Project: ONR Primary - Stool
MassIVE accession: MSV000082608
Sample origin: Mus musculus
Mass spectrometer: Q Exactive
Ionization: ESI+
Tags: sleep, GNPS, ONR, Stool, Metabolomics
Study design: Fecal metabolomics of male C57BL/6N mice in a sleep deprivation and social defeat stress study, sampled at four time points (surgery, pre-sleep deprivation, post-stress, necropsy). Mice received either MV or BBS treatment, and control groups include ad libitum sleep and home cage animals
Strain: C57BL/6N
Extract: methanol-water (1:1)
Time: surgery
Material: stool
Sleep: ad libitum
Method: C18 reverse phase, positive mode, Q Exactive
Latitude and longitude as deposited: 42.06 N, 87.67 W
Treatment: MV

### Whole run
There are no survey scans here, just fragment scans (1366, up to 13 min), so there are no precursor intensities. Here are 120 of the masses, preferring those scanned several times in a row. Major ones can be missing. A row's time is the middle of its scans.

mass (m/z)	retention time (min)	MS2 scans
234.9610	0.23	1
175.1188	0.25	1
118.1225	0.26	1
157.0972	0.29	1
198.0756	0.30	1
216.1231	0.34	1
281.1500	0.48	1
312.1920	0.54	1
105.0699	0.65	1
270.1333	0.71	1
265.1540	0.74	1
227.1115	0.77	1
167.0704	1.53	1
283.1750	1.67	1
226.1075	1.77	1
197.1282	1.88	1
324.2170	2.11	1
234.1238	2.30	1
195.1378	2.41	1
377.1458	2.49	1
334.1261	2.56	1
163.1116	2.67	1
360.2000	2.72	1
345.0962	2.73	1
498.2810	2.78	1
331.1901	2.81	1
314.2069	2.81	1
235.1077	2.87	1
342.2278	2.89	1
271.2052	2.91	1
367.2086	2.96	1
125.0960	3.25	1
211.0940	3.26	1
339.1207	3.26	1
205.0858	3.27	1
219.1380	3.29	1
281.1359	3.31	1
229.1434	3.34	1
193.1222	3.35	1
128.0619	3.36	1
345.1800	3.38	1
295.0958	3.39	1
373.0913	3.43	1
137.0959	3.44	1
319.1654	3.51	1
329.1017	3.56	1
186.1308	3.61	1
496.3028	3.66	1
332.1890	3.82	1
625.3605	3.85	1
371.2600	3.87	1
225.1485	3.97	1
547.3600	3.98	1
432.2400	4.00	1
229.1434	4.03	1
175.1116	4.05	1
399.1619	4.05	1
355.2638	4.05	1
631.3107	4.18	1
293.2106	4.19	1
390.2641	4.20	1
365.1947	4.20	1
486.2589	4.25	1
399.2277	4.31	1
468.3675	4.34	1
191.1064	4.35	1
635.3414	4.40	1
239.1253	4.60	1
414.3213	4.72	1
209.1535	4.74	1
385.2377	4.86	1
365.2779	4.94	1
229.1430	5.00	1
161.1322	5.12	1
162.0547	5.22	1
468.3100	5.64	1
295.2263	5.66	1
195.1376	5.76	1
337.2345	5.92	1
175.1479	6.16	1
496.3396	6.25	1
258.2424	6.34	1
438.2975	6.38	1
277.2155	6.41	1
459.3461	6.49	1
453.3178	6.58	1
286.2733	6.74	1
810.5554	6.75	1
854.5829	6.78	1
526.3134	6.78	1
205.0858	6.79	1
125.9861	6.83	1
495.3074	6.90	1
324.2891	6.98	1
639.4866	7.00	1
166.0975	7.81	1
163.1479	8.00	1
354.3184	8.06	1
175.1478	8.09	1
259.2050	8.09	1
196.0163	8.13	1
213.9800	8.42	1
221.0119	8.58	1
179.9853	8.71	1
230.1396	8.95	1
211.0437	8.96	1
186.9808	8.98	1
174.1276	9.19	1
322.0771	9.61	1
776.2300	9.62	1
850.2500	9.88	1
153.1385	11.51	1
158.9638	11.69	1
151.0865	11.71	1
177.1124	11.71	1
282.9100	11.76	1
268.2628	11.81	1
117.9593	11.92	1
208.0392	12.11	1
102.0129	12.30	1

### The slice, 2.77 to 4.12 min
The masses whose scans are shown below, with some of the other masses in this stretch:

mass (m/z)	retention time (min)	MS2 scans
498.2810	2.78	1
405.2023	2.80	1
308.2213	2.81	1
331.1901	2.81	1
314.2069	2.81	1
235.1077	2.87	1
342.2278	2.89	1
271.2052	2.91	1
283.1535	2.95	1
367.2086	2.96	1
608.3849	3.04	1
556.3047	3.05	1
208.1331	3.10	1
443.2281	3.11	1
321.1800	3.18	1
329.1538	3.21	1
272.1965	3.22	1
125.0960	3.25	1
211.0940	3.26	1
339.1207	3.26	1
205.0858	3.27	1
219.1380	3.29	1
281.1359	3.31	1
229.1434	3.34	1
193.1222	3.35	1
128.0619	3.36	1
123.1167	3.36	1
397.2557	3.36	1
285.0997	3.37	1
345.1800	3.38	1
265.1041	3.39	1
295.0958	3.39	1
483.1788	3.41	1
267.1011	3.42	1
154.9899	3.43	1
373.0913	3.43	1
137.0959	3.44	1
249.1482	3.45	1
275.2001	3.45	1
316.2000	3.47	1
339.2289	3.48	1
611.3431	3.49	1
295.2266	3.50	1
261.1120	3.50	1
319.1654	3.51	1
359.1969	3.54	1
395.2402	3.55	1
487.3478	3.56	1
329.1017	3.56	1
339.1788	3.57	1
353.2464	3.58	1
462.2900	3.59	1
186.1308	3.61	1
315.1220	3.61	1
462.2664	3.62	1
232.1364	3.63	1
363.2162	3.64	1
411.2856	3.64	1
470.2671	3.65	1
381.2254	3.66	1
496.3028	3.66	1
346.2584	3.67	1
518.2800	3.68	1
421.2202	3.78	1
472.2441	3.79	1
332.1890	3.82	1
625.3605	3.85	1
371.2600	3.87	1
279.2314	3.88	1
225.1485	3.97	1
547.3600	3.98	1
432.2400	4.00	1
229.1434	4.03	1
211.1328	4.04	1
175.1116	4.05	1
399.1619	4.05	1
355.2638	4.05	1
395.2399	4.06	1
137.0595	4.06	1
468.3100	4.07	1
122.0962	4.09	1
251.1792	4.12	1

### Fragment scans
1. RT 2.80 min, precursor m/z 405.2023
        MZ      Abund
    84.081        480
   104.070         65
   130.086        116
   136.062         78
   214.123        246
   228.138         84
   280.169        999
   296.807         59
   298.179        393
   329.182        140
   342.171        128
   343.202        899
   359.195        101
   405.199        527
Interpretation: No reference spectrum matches. Candidate ion formulas, none certain: C21H29N2O6+ 0.78. If right, neutral C21H28N2O6, [M+H]+. Under C21H29N2O6+: assigned ions: 359.195 C20H27N2O4+, 343.202 C20H27N2O3+, 342.171 C20H24NO4+, 280.169 C19H22NO+, 228.138 C15H18NO+, 214.123 C14H16NO+, 130.086 C6H12NO2+, 104.070 C4H10NO2+, 84.081 C5H10N+.

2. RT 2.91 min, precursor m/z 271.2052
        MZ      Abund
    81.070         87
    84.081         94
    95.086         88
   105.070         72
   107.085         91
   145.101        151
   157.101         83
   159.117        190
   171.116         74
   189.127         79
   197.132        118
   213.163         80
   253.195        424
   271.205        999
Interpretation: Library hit: Dehydroepiandrosterone; C19H28O2; [M+H-H2O]+; CC12CCC3C(CC=C4CC(O)CCC43C)C1CCC2=O.
Fragment ions: 271.205: C19H27O+ precursor | 253.195: C19H25+ loss of H2O | 213.163: C16H21+ loss of C3H6O | 197.132: C15H17+ loss of C4H10O | 189.127: C13H17O+ loss of C6H10 | 171.116: C13H15+ | 159.117: C12H15+ | 157.101: C12H13+ | 145.101: C11H13+ | 107.085: C8H11+ | 105.070: C8H9+ | 95.086: C7H11+ | 81.070: C6H9+

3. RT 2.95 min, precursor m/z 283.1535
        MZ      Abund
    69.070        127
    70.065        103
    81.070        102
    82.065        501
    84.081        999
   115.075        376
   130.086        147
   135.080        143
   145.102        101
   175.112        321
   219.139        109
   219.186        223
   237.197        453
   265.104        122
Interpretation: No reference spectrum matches. Formula: undetermined. Precursor loses CH2O2 + H2O to 219.139. Fragments with one fitting formula: 145.102 C11H13+, 135.080 C9H11O+, 115.075 C6H11O2+, 84.081 C5H10N+, 82.065 C5H8N+, 81.070 C6H9+, 70.065 C4H8N+, 69.070 C5H9+.

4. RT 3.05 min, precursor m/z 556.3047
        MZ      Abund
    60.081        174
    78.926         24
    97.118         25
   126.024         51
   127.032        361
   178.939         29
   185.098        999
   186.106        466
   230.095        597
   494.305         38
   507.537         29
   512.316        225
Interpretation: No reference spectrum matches. Formula: undetermined. Precursor loses CO2 to 512.316. Fragments with one fitting formula: 60.081 C3H10N+.

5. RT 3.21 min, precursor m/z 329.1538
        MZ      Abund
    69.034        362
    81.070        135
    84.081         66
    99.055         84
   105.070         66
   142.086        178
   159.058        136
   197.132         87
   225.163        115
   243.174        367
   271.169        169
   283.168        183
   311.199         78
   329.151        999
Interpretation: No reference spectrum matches. Formula: undetermined. Fragments with one fitting formula: 142.086 C7H12NO2+, 105.070 C8H9+, 99.055 C4H7N2O+, 84.081 C5H10N+, 81.070 C6H9+, 69.034 C4H5O+.

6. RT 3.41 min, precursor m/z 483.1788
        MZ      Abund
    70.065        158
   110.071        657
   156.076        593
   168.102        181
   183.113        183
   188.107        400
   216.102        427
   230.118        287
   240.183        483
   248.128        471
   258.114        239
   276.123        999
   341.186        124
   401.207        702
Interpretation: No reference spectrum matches. Formula: undetermined. Fragments with one fitting formula: 156.076 C6H10N3O2+, 110.071 C5H8N3+, 70.065 C4H8N+.

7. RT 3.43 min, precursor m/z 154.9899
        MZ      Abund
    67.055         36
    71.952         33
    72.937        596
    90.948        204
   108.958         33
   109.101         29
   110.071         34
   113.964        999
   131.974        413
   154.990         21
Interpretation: Reads as inorganic or metal-containing ion. (p = 0.80)

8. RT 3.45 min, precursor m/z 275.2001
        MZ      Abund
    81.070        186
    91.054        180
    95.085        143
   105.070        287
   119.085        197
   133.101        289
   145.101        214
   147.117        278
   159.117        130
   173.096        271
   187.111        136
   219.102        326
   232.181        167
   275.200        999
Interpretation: Composition C18H27O2+; not identified further. (p = 1.00).
Fragment ions: 275.200: C18H27O2+ precursor | 187.111: C13H15O+ loss of C5H12O | 173.096: C12H13O+ | 159.117: C12H15+ | 147.117: C11H15+ | 145.101: C11H13+ | 133.101: C10H13+ | 119.085: C9H11+ | 105.070: C8H9+ | 95.085: C7H11+ | 91.054: C7H7+ | 81.070: C6H9+

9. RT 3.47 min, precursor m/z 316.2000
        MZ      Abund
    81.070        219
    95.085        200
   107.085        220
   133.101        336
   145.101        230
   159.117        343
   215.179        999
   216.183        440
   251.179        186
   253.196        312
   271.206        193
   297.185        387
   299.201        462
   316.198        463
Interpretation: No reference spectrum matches. Formula: undetermined. Fragments with one fitting formula: 159.117 C12H15+, 145.101 C11H13+, 133.101 C10H13+, 107.085 C8H11+, 95.085 C7H11+, 81.070 C6H9+.

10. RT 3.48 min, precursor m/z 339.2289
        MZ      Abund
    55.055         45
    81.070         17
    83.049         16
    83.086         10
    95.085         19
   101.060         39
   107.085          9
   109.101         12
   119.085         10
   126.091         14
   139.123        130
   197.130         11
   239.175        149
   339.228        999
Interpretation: Ion formula probably C18H31N2O4+. A better scan would help confirm this. (p = 0.71).
Fragment ions: 339.228: C18H31N2O4+ precursor | 239.175: C13H23N2O2+ | 139.123: C8H15N2+ | 126.091: C7H12NO+ | 119.085: C9H11+ | 109.101: C8H13+ | 107.085: C8H11+ | 101.060: C5H9O2+ | 95.085: C7H11+ | 83.086: C6H11+ | 83.049: C5H7O+ | 81.070: C6H9+ | 55.055: C4H7+

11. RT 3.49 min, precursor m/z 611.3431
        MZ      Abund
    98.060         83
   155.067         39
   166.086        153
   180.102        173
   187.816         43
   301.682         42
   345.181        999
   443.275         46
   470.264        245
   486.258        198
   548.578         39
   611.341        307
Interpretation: Ion C33H47N4O7+, likely [M+H]+ of C33H46N4O7; structure open. (p = 0.86).
Fragment ions: 611.341: C33H47N4O7+ precursor | 486.258: C26H36N3O6+ | 470.264: C26H36N3O5+ | 443.275: C22H39N2O7+ | 345.181: C19H25N2O4+ | 180.102: C10H14NO2+ | 166.086: C9H12NO2+ | 98.060: C5H8NO+
Candidates for C33H46N4O7 [M+H]+, with the chance of each: CCC1C(C=C2NC(Cc3[nH]c(CC4NC(=O)C(C(C)O)=C4C)c(C)c3CCC(=O)O)=C(CCC(=O)O)C2C)NC(=O)C1C: 0.09 | CCC1C(CC2=NC(Cc3[nH]c(CC4NC(=O)C(CCO)=C4C)c(C)c3CCC(=O)O)C(CCC(=O)O)=C2C)NC(=O)C1C (in silico): 0.07 | CCC1=C(C)C(Cc2[nH]c(Cc3[nH]c(CC4NC(=O)C(C)C4CCO)c(C)c3CCC(=O)O)c(CCC(=O)O)c2C)NC1=O (in silico): 0.04 | other: 0.80

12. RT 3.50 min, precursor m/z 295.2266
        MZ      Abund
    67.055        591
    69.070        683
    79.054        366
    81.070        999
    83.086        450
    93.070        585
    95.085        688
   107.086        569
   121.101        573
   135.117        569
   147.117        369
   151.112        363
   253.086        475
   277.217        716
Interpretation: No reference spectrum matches. Formula: undetermined. Precursor loses H2O to 277.217. Fragments with one fitting formula: 151.112 C10H15O+, 147.117 C11H15+, 135.117 C10H15+, 121.101 C9H13+, 107.086 C8H11+, 95.085 C7H11+, 93.070 C7H9+, 83.086 C6H11+, 81.070 C6H9+, 79.054 C6H7+, 69.070 C5H9+, 67.055 C5H7+.

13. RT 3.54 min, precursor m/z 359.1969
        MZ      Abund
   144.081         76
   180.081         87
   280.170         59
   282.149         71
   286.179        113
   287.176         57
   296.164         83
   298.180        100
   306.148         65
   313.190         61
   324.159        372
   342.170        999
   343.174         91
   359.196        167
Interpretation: Ion C20H27N2O4+, likely [M+H]+ of C20H26N2O4; structure open. (p = 0.90).
Fragment ions: 359.196: C20H27N2O4+ precursor | 342.170: C20H24NO4+ loss of NH3 | 324.159: C20H22NO3+ loss of H2O + NH3 | 313.190: C19H25N2O2+ loss of CH2O2 | 306.148: C20H20NO2+ loss of 2 H2O + NH3 | 298.180: C19H24NO2+ loss of CH3NO2 | 296.164: C19H22NO2+ loss of CH5NO2 | 287.176: C17H23N2O2+ loss of C3H4O2 | 286.179: C18H24NO2+ loss of C2H3NO2 | 282.149: C18H20NO2+ loss of C2H7NO2 | 280.170: C19H22NO+ loss of CH5NO3 | 180.081: C13H10N+ | 144.081: C10H10N+
Candidates for C20H26N2O4 [M+H]+, with the chance of each: O=C(O)CCCCCCCC1NC(C(=O)O)Cc2c1[nH]c1ccccc21 (in silico): 0.17 | other: 0.83

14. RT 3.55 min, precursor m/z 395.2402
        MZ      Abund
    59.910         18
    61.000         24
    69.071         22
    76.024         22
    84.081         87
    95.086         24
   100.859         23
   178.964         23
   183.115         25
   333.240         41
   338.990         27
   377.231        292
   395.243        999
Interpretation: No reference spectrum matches. Formula: undetermined. Precursor loses H2O to 377.231. Fragments with one fitting formula: 95.086 C7H11+, 84.081 C5H10N+, 69.071 C5H9+.

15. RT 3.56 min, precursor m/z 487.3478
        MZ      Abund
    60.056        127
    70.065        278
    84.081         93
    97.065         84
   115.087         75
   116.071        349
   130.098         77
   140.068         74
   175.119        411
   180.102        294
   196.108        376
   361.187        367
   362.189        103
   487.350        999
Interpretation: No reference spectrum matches. Formula: undetermined. Fragments with one fitting formula: 116.071 C5H10NO2+, 115.087 C5H11N2O+, 97.065 C6H9O+, 84.081 C5H10N+, 70.065 C4H8N+.

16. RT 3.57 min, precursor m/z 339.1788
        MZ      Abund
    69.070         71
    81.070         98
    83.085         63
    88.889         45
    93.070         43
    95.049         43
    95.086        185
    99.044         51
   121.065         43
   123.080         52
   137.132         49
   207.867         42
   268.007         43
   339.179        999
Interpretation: Ion formula probably C18H27O6+. A better scan would help confirm this. (p = 0.74).
Fragment ions: 339.179: C18H27O6+ precursor | 137.132: C10H17+ | 123.080: C8H11O+ | 121.065: C8H9O+ | 99.044: C5H7O2+ | 95.086: C7H11+ | 95.049: C6H7O+ | 93.070: C7H9+ | 83.085: C6H11+ | 81.070: C6H9+ | 69.070: C5H9+

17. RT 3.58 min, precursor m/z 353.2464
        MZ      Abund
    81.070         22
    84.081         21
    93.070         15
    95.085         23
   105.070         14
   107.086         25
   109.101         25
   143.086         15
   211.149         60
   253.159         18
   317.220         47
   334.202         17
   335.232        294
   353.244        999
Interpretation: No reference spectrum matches. Formula: undetermined. Fragments with one fitting formula: 109.101 C8H13+, 107.086 C8H11+, 95.085 C7H11+, 93.070 C7H9+, 84.081 C5H10N+, 81.070 C6H9+.

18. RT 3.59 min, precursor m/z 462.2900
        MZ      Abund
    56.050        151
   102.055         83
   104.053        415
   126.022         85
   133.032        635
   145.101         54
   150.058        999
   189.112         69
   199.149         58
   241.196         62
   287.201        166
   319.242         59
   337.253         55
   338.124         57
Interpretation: Ion formula probably C23H44NO6S+. (p = 0.72).
Fragment ions: 241.196: C18H25+ | 199.149: C15H19+ | 189.112: C9H17O4+ | 150.058: C5H12NO2S+ | 145.101: C11H13+ | 133.032: C5H9O2S+ | 126.022: C2H8NO3S+ | 104.053: C4H10NS+ | 102.055: C4H8NO2+ | 56.050: C3H6N+

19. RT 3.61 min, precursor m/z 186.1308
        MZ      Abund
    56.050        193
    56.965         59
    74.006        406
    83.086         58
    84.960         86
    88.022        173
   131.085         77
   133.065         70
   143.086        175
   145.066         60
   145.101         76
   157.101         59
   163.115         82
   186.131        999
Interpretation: Ion formula probably C10H20NS+.

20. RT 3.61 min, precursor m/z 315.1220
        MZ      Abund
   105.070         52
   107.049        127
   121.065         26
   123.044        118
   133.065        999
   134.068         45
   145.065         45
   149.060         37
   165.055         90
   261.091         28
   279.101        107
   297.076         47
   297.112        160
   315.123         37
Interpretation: Ion C18H19O5+, likely [M+H]+ of C18H18O5; structure open. (p = 0.99).
Fragment ions: 315.123: C18H19O5+ precursor | 297.112: C18H17O4+ loss of H2O | 279.101: C18H15O3+ loss of 2 H2O | 165.055: C9H9O3+ | 145.065: C10H9O+ | 133.065: C9H9O+ | 123.044: C7H7O2+ | 107.049: C7H7O+ | 105.070: C8H9+
Candidates for C18H18O5 [M+H]+, with the chance of each: 5-Hydroxyenterolactone, O=C1OCC(Cc2cccc(O)c2)C1Cc1cc(O)cc(O)c1: 0.26 | 4'-Hydroxyenterolactone, O=C1OCC(Cc2ccc(O)c(O)c2)C1Cc1cccc(O)c1: 0.10 | 4-Hydroxyenterolactone, O=C1OCC(Cc2cccc(O)c2)C1Cc1ccc(O)c(O)c1: 0.08 | 6'-Hydroxyenterolactone, O=C1OCC(Cc2cc(O)ccc2O)C1Cc1cccc(O)c1: 0.04 | 6-Hydroxyenterolactone, O=C1OCC(Cc2cccc(O)c2)C1Cc1cc(O)ccc1O: 0.04 | other: 0.48

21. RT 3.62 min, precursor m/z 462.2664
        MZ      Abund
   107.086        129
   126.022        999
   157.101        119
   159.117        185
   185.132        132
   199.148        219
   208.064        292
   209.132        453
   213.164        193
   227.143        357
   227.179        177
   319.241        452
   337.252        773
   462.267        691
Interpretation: Ion formula probably C26H40NO4S+. (p = 0.64).
Fragment ions: 462.267: C26H40NO4S+ precursor | 337.252: C24H33O+ | 319.241: C24H31+ | 227.179: C17H23+ | 227.143: C16H19O+ | 213.164: C16H21+ | 209.132: C16H17+ | 208.064: C7H14NO4S+ | 199.148: C15H19+ | 185.132: C14H17+ | 159.117: C12H15+ | 157.101: C12H13+ | 126.022: C2H8NO3S+ | 107.086: C8H11+

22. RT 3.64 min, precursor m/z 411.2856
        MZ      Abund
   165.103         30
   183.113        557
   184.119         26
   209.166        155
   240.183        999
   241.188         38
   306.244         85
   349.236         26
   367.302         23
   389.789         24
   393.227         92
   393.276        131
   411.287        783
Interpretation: Ion formula probably C22H39N2O5+. A better scan would help confirm this. (p = 0.70).
Fragment ions: 411.287: C22H39N2O5+ precursor | 393.276: C22H37N2O4+ loss of H2O | 306.244: C19H32NO2+ | 183.113: C9H15N2O2+

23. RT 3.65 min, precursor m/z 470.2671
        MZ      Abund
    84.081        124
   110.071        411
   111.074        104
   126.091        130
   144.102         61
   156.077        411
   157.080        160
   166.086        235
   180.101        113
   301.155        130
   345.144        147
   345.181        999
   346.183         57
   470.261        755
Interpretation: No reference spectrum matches. Formula: undetermined. Fragments with one fitting formula: 156.077 C6H10N3O2+, 144.102 C7H14NO2+, 126.091 C7H12NO+, 110.071 C5H8N3+, 84.081 C5H10N+.

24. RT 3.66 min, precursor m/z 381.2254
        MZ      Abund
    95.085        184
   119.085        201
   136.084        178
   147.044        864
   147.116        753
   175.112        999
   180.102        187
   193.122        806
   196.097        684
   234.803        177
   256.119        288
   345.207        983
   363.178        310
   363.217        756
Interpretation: Ion formula probably C21H33O6+. A better scan would help confirm this. (p = 0.78).
Fragment ions: 363.217: C21H31O5+ loss of H2O | 345.207: C21H29O4+ loss of 2 H2O | 193.122: C12H17O2+ | 175.112: C12H15O+ | 147.116: C11H15+ | 147.044: C9H7O2+ | 119.085: C9H11+ | 95.085: C7H11+

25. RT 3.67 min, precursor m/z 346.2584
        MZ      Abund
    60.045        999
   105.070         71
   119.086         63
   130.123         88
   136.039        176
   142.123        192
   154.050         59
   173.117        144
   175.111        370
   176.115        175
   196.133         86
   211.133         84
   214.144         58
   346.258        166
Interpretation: Ion C18H36NO5+, likely [M+H]+ of C18H35NO5; structure open. A better scan would help confirm this. (p = 0.89).
Fragment ions: 346.258: C18H36NO5+ precursor | 214.144: C11H20NO3+ | 175.111: C12H15O+ | 173.117: C9H17O3+ | 154.050: C7H8NO3+ | 142.123: C8H16NO+ | 136.039: C7H6NO2+ | 130.123: C7H16NO+ | 119.086: C9H11+ | 105.070: C8H9+ | 60.045: C2H6NO+

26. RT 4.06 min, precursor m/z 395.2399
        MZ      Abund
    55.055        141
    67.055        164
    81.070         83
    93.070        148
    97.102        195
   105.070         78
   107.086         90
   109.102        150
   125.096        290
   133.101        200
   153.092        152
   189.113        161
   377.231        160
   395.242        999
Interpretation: Ion formula probably C20H36NaO6+. A better scan would help confirm this. (p = 0.72).
Fragment ions: 395.242: C20H36NaO6+ precursor | 377.231: C20H34NaO5+ loss of H2O | 189.113: C9H17O4+ | 153.092: C9H13O2+ | 133.101: C10H13+ | 125.096: C8H13O+ | 109.102: C8H13+ | 107.086: C8H11+ | 105.070: C8H9+ | 97.102: C7H13+ | 93.070: C7H9+ | 81.070: C6H9+ | 67.055: C5H7+ | 55.055: C4H7+

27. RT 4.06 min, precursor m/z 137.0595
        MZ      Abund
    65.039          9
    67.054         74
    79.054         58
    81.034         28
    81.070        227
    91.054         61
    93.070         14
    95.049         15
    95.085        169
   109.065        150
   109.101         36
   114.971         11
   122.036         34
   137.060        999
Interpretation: Ion C8H9O2+, likely [M+H]+ of C8H8O2; structure open. (p = 0.80).
Fragment ions: 137.060: C8H9O2+ precursor | 122.036: C7H6O2+• | 109.065: C7H9O+ loss of CO | 95.049: C6H7O+ loss of C2H2O | 93.070: C7H9+ loss of CO2 | 91.054: C7H7+ loss of CH2O2 | 81.070: C6H9+ loss of C2O2 | 81.034: C5H5O+ loss of C3H4O | 79.054: C6H7+ loss of C2H2O2 | 67.054: C5H7+ loss of C3H2O2

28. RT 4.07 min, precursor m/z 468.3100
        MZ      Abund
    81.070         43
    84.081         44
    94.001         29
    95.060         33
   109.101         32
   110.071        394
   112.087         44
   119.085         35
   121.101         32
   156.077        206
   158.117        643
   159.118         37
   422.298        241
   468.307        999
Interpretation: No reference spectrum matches. Formula: undetermined. Fragments with one fitting formula: 158.117 C8H16NO2+, 156.077 C6H10N3O2+, 119.085 C9H11+, 112.087 C5H10N3+, 110.071 C5H8N3+, 109.101 C8H13+, 95.060 C5H7N2+, 84.081 C5H10N+, 81.070 C6H9+.

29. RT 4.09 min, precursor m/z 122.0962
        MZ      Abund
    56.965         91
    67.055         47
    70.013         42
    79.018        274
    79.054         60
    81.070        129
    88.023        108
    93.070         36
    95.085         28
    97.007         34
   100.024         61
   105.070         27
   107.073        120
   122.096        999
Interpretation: Composition C8H12N+; not identified further.

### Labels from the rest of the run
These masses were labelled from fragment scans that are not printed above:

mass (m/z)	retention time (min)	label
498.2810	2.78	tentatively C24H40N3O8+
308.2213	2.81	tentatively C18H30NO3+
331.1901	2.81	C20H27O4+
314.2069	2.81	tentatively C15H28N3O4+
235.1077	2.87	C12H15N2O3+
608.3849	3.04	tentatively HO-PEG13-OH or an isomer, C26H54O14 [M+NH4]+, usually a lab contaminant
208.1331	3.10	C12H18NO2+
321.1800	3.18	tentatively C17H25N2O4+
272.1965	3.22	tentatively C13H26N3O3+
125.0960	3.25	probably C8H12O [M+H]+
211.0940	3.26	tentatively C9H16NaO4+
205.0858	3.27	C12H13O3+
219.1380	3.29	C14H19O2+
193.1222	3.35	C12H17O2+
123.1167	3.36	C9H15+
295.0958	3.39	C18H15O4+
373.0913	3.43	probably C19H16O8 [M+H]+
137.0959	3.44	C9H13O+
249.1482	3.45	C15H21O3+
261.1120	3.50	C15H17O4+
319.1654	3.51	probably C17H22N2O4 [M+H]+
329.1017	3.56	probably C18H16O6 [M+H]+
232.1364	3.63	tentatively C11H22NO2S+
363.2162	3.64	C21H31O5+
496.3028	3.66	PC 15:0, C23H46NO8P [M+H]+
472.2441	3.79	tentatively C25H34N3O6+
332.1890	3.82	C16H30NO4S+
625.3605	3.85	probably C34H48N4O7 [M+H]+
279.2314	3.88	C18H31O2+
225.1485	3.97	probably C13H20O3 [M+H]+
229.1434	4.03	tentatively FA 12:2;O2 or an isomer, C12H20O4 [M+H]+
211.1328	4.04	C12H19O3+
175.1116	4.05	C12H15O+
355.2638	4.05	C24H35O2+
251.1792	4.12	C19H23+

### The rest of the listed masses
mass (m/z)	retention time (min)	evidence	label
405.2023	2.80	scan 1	unknown
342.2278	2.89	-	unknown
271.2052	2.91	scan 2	putatively Dehydroepiandrosterone, C19H28O2 [M+H-H2O]+
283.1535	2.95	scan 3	unknown
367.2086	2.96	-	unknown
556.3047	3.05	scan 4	unknown
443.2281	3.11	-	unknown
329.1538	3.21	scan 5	unknown
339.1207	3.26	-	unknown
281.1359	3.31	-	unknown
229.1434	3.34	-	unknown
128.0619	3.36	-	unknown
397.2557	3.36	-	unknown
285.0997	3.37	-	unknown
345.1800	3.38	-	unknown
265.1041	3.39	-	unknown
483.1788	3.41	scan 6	unknown
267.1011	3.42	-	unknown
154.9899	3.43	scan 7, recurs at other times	probably an inorganic or metal-containing ion (perhaps background, or a peak's tail)
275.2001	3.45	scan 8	C18H27O2+
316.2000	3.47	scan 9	unknown
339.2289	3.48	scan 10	tentatively C18H31N2O4+
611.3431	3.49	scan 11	probably C33H46N4O7 [M+H]+
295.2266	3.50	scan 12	unknown
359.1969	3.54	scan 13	probably C20H26N2O4 [M+H]+
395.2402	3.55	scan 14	unknown
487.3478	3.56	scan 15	unknown
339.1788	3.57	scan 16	tentatively C18H27O6+
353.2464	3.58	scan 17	unknown
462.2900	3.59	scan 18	tentatively C23H44NO6S+
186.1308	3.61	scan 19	tentatively C10H20NS+
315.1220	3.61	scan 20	probably C18H18O5 [M+H]+
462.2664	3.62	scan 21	tentatively C26H40NO4S+
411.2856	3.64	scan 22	tentatively C22H39N2O5+
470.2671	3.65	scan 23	unknown
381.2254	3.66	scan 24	tentatively C21H33O6+
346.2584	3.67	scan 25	probably C18H35NO5 [M+H]+
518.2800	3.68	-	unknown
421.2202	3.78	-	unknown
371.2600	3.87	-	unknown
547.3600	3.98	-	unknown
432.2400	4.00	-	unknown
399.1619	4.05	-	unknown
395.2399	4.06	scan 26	tentatively C20H36NaO6+
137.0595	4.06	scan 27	probably C8H8O2 [M+H]+
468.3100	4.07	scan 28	unknown
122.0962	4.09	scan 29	probably C8H12N+